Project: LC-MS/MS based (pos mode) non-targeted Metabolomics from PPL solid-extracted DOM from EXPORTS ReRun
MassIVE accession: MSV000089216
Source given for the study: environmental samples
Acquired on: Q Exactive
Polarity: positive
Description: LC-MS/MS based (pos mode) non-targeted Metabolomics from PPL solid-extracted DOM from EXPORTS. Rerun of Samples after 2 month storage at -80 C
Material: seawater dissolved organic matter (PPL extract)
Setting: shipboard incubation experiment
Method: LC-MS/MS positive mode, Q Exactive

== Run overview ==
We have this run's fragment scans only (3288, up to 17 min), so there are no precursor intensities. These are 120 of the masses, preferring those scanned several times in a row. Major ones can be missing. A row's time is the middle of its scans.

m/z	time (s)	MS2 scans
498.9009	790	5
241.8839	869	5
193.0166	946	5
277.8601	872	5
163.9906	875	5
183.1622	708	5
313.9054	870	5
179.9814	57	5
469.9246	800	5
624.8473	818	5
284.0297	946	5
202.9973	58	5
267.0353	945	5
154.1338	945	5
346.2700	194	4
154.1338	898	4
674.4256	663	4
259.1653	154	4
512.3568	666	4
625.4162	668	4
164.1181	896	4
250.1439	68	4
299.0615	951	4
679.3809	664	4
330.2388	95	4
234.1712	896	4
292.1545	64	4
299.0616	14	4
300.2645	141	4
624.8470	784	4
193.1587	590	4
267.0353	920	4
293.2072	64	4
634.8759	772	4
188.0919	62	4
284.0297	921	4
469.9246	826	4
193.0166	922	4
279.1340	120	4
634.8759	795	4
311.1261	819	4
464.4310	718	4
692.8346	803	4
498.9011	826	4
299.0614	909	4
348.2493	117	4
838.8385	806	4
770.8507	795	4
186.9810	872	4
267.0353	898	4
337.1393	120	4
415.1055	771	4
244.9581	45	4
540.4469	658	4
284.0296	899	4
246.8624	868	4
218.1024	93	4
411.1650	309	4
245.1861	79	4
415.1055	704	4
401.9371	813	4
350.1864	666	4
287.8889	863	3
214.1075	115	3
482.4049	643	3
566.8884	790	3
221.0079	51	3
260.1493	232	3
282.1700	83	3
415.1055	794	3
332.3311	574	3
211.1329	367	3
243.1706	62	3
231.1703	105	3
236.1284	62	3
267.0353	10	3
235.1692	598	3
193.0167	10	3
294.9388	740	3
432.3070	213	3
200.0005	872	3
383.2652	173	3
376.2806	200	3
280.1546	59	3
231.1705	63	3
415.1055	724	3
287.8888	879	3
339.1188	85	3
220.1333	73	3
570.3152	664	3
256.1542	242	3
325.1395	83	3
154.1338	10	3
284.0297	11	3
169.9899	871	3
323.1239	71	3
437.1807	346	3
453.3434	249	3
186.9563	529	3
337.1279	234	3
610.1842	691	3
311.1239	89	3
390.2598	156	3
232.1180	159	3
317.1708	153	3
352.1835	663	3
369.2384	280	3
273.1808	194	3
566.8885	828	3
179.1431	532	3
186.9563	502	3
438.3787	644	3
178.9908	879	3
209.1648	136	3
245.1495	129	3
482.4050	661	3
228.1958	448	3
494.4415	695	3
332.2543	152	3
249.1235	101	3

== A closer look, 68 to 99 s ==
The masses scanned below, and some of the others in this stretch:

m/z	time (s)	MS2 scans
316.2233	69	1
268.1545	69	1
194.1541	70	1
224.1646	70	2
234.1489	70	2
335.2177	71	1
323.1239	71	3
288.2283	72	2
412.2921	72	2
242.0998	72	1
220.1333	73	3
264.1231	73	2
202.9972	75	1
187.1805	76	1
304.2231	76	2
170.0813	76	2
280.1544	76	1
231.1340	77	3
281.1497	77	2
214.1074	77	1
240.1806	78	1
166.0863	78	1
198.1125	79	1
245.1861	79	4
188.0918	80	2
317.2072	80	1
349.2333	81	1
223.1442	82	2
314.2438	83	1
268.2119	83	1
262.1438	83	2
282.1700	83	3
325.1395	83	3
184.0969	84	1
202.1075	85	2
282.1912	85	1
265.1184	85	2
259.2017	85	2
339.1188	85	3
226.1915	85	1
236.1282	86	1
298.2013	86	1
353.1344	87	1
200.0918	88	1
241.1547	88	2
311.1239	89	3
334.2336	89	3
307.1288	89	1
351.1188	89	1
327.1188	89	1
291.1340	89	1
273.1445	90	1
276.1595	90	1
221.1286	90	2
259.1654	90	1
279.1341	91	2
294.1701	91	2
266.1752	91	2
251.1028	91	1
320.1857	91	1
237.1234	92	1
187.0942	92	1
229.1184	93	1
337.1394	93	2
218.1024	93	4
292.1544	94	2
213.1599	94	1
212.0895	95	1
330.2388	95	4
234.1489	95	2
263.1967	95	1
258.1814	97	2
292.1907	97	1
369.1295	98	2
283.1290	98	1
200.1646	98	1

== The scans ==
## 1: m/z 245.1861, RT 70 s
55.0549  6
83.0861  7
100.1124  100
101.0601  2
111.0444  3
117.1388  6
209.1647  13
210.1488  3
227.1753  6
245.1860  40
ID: Ion C12H25N2O3+, likely [M+H]+ of C12H24N2O3; structure open. Estimated probability 0.99.
Assigned peaks: m/z 55.0549 C4H7+ (C8H18N2O3 lost) | m/z 83.0861 C6H11+ (C6H14N2O3 lost) | m/z 100.1124 C6H14N+ (C6H11NO3 lost) | m/z 117.1388 C6H17N2+ (C6H8O3 lost) | m/z 209.1647 C12H21N2O+ (2 H2O lost) | m/z 227.1753 C12H23N2O2+ (H2O lost) | m/z 245.1860 C12H25N2O3+ (precursor)
Structure candidates for C12H24N2O3 [M+H]+, most likely first: 6-(6-aminohexylamino)-6-oxohexanoic acid, NCCCCCCNC(=O)CCCCC(=O)O (in silico): 22% | none of these: 78%

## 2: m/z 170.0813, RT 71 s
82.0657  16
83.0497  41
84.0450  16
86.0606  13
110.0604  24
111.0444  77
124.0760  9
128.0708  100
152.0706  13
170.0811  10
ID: Ion formula C8H12NO3+; adduct and structure open. Estimated probability 1.00.
Assigned peaks: m/z 82.0657 C5H8N+ (C3H4O3 lost) | m/z 83.0497 C5H7O+ (C3H5NO2 lost) | m/z 84.0450 C4H6NO+ (C4H6O2 lost) | m/z 86.0606 C4H8NO+ (C4H4O2 lost) | m/z 110.0604 C6H8NO+ (C2H4O2 lost) | m/z 111.0444 C6H7O2+ (C2H5NO lost) | m/z 124.0760 C7H10NO+ (CH2O2 lost) | m/z 128.0708 C6H10NO2+ (C2H2O lost) | m/z 152.0706 C8H10NO2+ (H2O lost) | m/z 170.0811 C8H12NO3+ (precursor)

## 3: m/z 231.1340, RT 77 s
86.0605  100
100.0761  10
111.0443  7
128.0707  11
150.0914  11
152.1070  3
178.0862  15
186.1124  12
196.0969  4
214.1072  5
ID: Ion formula C10H19N2O4+; adduct and structure open. Estimated probability 1.00.
Assigned peaks: m/z 86.0605 C4H8NO+ (C6H11NO3 lost) | m/z 100.0761 C5H10NO+ (C5H9NO3 lost) | m/z 111.0443 C6H7O2+ (C4H12N2O2 lost) | m/z 128.0707 C6H10NO2+ (C4H9NO2 lost) | m/z 150.0914 C9H12NO+ | m/z 178.0862 C10H12NO2+ (2 H2O + NH3 lost) | m/z 186.1124 C9H16NO3+ (CH3NO lost) | m/z 214.1072 C10H16NO4+ (NH3 lost)

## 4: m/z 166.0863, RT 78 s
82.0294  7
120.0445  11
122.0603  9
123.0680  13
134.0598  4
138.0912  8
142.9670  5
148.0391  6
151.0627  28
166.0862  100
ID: Ion formula C9H12NO2+; adduct and structure open. Estimated probability 1.00.
Assigned peaks: m/z 82.0294 C4H4NO+ (C5H8O lost) | m/z 120.0445 C7H6NO+ (C2H6O lost) | m/z 122.0603 C7H8NO+ (C2H4O lost) | m/z 123.0680 C7H9NO+• | m/z 134.0598 C8H8NO+ (CH4O lost) | m/z 138.0912 C8H12NO+ (CO lost) | m/z 151.0627 C8H9NO2+• | m/z 166.0862 C9H12NO2+ (precursor)

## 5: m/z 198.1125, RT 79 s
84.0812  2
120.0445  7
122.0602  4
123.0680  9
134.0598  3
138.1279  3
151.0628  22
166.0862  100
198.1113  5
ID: Ion C10H16NO3+, likely [M+H]+ of C10H15NO3; structure open. Estimated probability 0.98.
Assigned peaks: m/z 120.0445 C7H6NO+ | m/z 151.0628 C8H9NO2+• | m/z 166.0862 C9H12NO2+ (CH4O lost) | m/z 198.1113 C10H16NO3+ (precursor)

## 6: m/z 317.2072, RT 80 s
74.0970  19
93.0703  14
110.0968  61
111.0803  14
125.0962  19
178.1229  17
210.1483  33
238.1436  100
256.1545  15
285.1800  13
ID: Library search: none. No formula scored well. Low-mass fragments fit 125.0962 C8H13O+, 111.0803 C7H11O+, 110.0968 C7H12N+, 93.0703 C7H9+, 74.0970 C4H12N+.

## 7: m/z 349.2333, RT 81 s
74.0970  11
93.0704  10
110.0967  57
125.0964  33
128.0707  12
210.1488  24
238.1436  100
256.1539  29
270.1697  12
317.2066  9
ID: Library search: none. No formula scored well. Low-mass fragments fit 128.0707 C6H10NO2+, 125.0964 C8H13O+, 110.0967 C7H12N+, 93.0704 C7H9+, 74.0970 C4H12N+.

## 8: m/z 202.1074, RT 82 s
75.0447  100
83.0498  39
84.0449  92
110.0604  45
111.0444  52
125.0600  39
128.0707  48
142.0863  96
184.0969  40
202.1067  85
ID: Ion formula C9H16NO4+; adduct and structure open. Estimated probability 1.00.
Assigned peaks: m/z 75.0447 C3H7O2+ (C6H9NO2 lost) | m/z 83.0498 C5H7O+ (C4H9NO3 lost) | m/z 84.0449 C4H6NO+ (C5H10O3 lost) | m/z 110.0604 C6H8NO+ (C3H8O3 lost) | m/z 111.0444 C6H7O2+ (C3H9NO2 lost) | m/z 125.0600 C7H9O2+ (C2H7NO2 lost) | m/z 128.0707 C6H10NO2+ (C3H6O2 lost) | m/z 142.0863 C7H12NO2+ (C2H4O2 lost) | m/z 184.0969 C9H14NO3+ (H2O lost) | m/z 202.1067 C9H16NO4+ (precursor)

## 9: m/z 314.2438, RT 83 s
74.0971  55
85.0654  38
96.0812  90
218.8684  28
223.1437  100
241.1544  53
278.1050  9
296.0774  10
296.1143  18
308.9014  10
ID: Ion C16H32N3O3+, likely [M+H]+ of C16H31N3O3; structure open. A better scan would help confirm this. Estimated probability 0.79.
Assigned peaks: m/z 74.0971 C4H12N+ | m/z 85.0654 C5H9O+ | m/z 96.0812 C6H10N+ | m/z 241.1544 C12H21N2O3+ (C4H11N lost)

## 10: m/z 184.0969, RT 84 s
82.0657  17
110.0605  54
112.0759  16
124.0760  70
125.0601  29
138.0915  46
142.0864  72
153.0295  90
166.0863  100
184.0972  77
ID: Ion formula C9H14NO3+; adduct and structure open. Estimated probability 1.00.
Assigned peaks: m/z 82.0657 C5H8N+ (C4H6O3 lost) | m/z 110.0605 C6H8NO+ (C3H6O2 lost) | m/z 112.0759 C6H10NO+ (C3H4O2 lost) | m/z 124.0760 C7H10NO+ (C2H4O2 lost) | m/z 125.0601 C7H9O2+ (C2H5NO lost) | m/z 138.0915 C8H12NO+ (CH2O2 lost) | m/z 142.0864 C7H12NO2+ (C2H2O lost) | m/z 166.0863 C9H12NO2+ (H2O lost) | m/z 184.0972 C9H14NO3+ (precursor)

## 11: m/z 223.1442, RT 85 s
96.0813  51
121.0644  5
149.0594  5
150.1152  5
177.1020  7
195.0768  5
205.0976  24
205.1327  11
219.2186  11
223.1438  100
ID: Ion formula C12H19N2O2+; adduct and structure open. Estimated probability 0.99.
Assigned peaks: m/z 96.0813 C6H10N+ (C6H9NO2 lost) | m/z 121.0644 C8H9O+ (C4H10N2O lost) | m/z 149.0594 C9H9O2+ (C3H10N2 lost) | m/z 177.1020 C10H13N2O+ (C2H6O lost) | m/z 223.1438 C12H19N2O2+ (precursor)

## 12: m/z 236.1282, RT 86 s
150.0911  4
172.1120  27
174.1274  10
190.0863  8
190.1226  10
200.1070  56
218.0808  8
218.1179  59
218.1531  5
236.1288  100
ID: Ion C13H18NO3+, likely [M+H]+ of C13H17NO3; structure open. Estimated probability 0.92.
Assigned peaks: m/z 150.0911 C9H12NO+ (C4H6O2 lost) | m/z 172.1120 C12H14N+ (CH2O2 + H2O lost) | m/z 174.1274 C12H16N+ (CH2O3 lost) | m/z 190.0863 C11H12NO2+ (C2H6O lost) | m/z 190.1226 C12H16NO+ (CH2O2 lost) | m/z 200.1070 C13H14NO+ (2 H2O lost) | m/z 218.1179 C13H16NO2+ (H2O lost) | m/z 236.1288 C13H18NO3+ (precursor)
Structure candidates for C13H17NO3 [M+H]+, most likely first: Virosine B, O=C1C=C2CC3C(O)CC2(O1)C1CCCCN31: 8% | O=C1C=C2CC(O)C3CC2(O1)C1CCCCN31: 4% | none of these: 88%

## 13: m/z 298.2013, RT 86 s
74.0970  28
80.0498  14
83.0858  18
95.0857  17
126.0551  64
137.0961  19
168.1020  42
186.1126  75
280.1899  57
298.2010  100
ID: Ion formula C16H28NO4+; adduct and structure open. Estimated probability 1.00.
Assigned peaks: m/z 74.0970 C4H12N+ | m/z 80.0498 C5H6N+ | m/z 83.0858 C6H11+ | m/z 95.0857 C7H11+ | m/z 126.0551 C6H8NO2+ (C10H20O2 lost) | m/z 137.0961 C9H13O+ (C7H15NO3 lost) | m/z 168.1020 C9H14NO2+ (C7H14O2 lost) | m/z 186.1126 C9H16NO3+ (C7H12O lost) | m/z 298.2010 C16H28NO4+ (precursor)

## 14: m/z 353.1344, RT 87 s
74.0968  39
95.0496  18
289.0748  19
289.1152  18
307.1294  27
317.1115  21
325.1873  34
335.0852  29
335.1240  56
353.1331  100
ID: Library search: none. No formula scored well. Losses from the precursor: H2O to 335.1240, CH2O2 to 307.1294. Low-mass fragments fit 95.0496 C6H7O+, 74.0968 C4H12N+.

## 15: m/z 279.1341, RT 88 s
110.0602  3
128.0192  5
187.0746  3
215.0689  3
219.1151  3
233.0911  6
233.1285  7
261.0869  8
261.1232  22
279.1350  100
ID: Ion formula probably C14H19N2O4+. Estimated probability 0.58.
Assigned peaks: m/z 110.0602 C6H8NO+ (C8H11NO3 lost) | m/z 233.1285 C13H17N2O2+ (CH2O2 lost) | m/z 261.1232 C14H17N2O3+ (H2O lost) | m/z 279.1350 C14H19N2O4+ (precursor)

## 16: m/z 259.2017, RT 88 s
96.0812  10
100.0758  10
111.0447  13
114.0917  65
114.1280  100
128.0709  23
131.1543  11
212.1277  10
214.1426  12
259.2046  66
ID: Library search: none. Candidate ion formulas, none certain: C13H27N2O3+, score 0.45. Low-mass fragments fit 131.1543 C7H19N2+, 128.0709 C6H10NO2+, 114.1280 C7H16N+, 114.0917 C6H12NO+, 100.0758 C5H10NO+, 96.0812 C6H10N+.

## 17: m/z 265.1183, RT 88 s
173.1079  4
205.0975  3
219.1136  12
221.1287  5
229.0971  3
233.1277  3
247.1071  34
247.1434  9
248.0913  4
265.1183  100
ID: Ion formula C13H17N2O4+; adduct and structure open.

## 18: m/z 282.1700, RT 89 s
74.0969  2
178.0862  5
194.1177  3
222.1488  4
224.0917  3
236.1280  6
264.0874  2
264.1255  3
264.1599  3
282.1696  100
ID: Ion C15H24NO4+, likely [M+H]+ of C15H23NO4; structure open. Estimated probability 0.77.
Assigned peaks: m/z 74.0969 C4H12N+ | m/z 178.0862 C10H12NO2+ (C5H12O2 lost) | m/z 194.1177 C11H16NO2+ (C4H8O2 lost) | m/z 222.1488 C13H20NO2+ (C2H4O2 lost) | m/z 224.0917 C11H14NO4+ (C4H10 lost) | m/z 236.1280 C13H18NO3+ (C2H6O lost) | m/z 264.1599 C15H22NO3+ (H2O lost) | m/z 282.1696 C15H24NO4+ (precursor)

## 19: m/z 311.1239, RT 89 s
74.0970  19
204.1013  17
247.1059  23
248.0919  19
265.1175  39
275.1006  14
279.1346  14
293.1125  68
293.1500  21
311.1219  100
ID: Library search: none. No formula scored well. Low-mass fragments fit 74.0970 C4H12N+.

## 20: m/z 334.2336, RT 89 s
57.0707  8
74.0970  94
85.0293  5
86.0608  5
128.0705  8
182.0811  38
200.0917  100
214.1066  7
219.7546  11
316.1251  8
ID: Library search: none. Candidate ion formulas, none certain: C15H32N3O5+, score 0.15. Low-mass fragments fit 128.0705 C6H10NO2+, 86.0608 C4H8NO+, 74.0970 C4H12N+.

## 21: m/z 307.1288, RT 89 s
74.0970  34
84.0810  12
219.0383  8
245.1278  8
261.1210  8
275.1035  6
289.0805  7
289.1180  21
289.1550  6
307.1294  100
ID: Ion C15H19N2O5+, likely [M+H]+ of C15H18N2O5; structure open.

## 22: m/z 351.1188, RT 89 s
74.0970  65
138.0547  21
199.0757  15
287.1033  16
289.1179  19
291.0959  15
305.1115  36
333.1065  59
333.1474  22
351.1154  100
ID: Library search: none. No formula scored well. Losses from the precursor: CH2O2 + H2O to 287.1033. Low-mass fragments fit 74.0970 C4H12N+.

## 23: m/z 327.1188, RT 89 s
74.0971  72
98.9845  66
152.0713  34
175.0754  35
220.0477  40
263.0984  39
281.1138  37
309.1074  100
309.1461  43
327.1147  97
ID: Ion C14H19N2O7+, likely [M+H]+ of C14H18N2O7; structure open. Estimated probability 0.79.
Assigned peaks: m/z 74.0971 C4H12N+ | m/z 152.0713 C8H10NO2+ (C6H9NO5 lost) | m/z 175.0754 C11H11O2+ (C3H8N2O5 lost) | m/z 220.0477 C10H8N2O4+• | m/z 281.1138 C13H17N2O5+ (CH2O2 lost)
Structure candidates for C14H18N2O7 [M+H]+, most likely first: Humilixanthin, O=C(O)C1=CC(=CC=NC(CCCO)C(=O)O)CC(C(=O)O)N1: 20% | NC(CCC(=O)OC(=O)C(N)Cc1ccc(O)c(O)c1)C(=O)O: 5% | none of these: 75%

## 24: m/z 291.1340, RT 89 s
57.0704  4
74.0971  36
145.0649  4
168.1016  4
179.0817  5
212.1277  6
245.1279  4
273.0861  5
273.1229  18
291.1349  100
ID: Ion formula C15H19N2O4+; adduct and structure open. Estimated probability 0.95.
Assigned peaks: m/z 57.0704 C4H9+ | m/z 74.0971 C4H12N+ | m/z 145.0649 C10H9O+ (C5H10N2O3 lost) | m/z 168.1016 C9H14NO2+ (C6H5NO2 lost) | m/z 179.0817 C9H11N2O2+ (C6H8O2 lost) | m/z 291.1349 C15H19N2O4+ (precursor)

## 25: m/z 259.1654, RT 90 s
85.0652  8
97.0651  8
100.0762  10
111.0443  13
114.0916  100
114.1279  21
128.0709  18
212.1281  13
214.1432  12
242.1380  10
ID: Ion formula C12H23N2O4+; adduct and structure open. Estimated probability 0.99.
Assigned peaks: m/z 85.0652 C5H9O+ (C7H14N2O3 lost) | m/z 97.0651 C6H9O+ (C6H14N2O3 lost) | m/z 100.0762 C5H10NO+ (C7H13NO3 lost) | m/z 111.0443 C6H7O2+ (C6H16N2O2 lost) | m/z 114.0916 C6H12NO+ (C6H11NO3 lost) | m/z 114.1279 C7H16N+ (C5H7NO4 lost) | m/z 128.0709 C6H10NO2+ (C6H13NO2 lost) | m/z 212.1281 C11H18NO3+ (CH5NO lost)

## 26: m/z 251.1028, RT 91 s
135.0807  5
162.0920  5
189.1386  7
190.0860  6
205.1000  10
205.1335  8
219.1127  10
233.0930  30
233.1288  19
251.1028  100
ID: Ion formula C12H15N2O4+; adduct and structure open.

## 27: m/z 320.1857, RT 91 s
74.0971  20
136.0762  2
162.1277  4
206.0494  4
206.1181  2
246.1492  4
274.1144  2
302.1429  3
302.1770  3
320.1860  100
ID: Ion formula probably C18H26NO4+. Estimated probability 0.65.
Assigned peaks: m/z 74.0971 C4H12N+ | m/z 136.0762 C8H10NO+ (C10H16O3 lost) | m/z 162.1277 C11H16N+ (C7H10O4 lost) | m/z 206.1181 C12H16NO2+ (C6H10O2 lost) | m/z 246.1492 C15H20NO2+ (C3H6O2 lost) | m/z 320.1860 C18H26NO4+ (precursor)

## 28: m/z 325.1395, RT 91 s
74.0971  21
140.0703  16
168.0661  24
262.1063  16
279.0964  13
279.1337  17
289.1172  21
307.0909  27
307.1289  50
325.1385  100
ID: Ion formula C15H21N2O6+; adduct and structure open. Estimated probability 0.94.
Assigned peaks: m/z 74.0971 C4H12N+ | m/z 140.0703 C7H10NO2+ (C8H11NO4 lost) | m/z 168.0661 C8H10NO3+ (C7H11NO3 lost) | m/z 307.1289 C15H19N2O5+ (H2O lost) | m/z 325.1385 C15H21N2O6+ (precursor)

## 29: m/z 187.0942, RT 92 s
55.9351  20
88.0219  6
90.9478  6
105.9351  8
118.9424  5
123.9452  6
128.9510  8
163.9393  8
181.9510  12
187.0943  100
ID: Ion formula C7H16NaO4+; adduct and structure open. This ion alone may not settle the call.

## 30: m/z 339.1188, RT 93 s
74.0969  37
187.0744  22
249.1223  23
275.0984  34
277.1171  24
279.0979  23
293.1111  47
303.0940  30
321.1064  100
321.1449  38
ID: Ion formula probably C15H19N2O7+.

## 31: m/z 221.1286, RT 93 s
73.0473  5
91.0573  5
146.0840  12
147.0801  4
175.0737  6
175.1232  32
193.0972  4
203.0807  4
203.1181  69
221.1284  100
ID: Ion C12H17N2O2+, likely [M+H]+ of C12H16N2O2; structure open. Estimated probability 0.74.
Assigned peaks: m/z 146.0840 C9H10N2+• | m/z 147.0801 C10H11O+ (C2H6N2O lost) | m/z 175.1232 C11H15N2+ (CH2O2 lost) | m/z 193.0972 C10H13N2O2+ (C2H4 lost) | m/z 203.1181 C12H15N2O+ (H2O lost) | m/z 221.1284 C12H17N2O2+ (precursor)

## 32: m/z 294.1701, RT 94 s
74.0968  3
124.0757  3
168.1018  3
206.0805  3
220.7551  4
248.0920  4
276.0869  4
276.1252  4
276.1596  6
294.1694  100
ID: Ion formula C16H24NO4+; adduct and structure open.

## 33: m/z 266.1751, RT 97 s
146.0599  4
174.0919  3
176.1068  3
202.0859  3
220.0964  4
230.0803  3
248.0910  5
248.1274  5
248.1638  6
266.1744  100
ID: Ion formula C15H24NO3+; adduct and structure open.

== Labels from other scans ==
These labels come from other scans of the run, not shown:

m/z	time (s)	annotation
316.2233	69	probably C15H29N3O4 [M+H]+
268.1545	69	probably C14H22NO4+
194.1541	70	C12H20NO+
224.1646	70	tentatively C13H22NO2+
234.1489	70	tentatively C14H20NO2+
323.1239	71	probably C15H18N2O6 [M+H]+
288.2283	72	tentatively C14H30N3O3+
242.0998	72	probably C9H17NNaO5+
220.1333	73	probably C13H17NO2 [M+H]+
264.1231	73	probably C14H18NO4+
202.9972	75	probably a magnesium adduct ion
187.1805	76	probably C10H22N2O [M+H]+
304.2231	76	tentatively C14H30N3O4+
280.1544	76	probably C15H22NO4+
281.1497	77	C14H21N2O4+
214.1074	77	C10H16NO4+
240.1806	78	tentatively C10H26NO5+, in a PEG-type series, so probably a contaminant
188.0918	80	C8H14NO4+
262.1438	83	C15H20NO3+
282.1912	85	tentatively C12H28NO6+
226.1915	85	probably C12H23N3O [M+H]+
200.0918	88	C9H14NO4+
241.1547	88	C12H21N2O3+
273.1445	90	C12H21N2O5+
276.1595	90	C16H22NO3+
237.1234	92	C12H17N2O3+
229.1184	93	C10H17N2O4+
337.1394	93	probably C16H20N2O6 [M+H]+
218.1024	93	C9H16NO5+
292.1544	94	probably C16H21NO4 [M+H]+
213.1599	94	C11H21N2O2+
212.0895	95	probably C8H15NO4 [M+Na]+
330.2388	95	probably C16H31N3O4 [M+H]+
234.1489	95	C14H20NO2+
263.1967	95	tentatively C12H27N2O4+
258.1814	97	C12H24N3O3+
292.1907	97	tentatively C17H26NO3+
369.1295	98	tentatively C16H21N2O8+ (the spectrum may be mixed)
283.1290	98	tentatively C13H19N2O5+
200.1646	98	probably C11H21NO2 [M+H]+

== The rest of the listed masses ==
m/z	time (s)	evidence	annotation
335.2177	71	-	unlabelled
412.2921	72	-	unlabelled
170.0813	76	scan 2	C8H12NO3+
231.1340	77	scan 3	C10H19N2O4+
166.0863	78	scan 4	C9H12NO2+
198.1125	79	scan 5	probably C10H15NO3 [M+H]+
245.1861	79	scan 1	probably C12H24N2O3 [M+H]+
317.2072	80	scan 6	unlabelled
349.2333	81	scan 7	unlabelled
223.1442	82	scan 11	C12H19N2O2+
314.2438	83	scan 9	probably C16H31N3O3 [M+H]+
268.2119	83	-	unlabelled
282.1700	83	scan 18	probably C15H23NO4 [M+H]+
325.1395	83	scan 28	C15H21N2O6+
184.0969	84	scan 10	C9H14NO3+
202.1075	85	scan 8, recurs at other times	C9H16NO4+ (perhaps background, or a peak's tail)
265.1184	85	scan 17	probably C13H17N2O4+
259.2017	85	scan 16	unlabelled
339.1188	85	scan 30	tentatively C15H19N2O7+
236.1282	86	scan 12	probably C13H17NO3 [M+H]+
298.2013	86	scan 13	C16H28NO4+
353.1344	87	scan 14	unlabelled
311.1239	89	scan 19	unlabelled
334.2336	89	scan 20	unlabelled
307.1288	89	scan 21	probably C15H18N2O5 [M+H]+
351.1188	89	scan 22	unlabelled
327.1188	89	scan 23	probably C14H18N2O7 [M+H]+
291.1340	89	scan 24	C15H19N2O4+
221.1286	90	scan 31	probably C12H16N2O2 [M+H]+
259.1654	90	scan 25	C12H23N2O4+
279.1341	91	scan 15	tentatively C14H19N2O4+
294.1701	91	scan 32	probably C16H24NO4+
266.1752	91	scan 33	probably C15H24NO3+
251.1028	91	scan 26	probably C12H15N2O4+
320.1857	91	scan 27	tentatively C18H26NO4+
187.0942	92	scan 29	probably C7H16NaO4+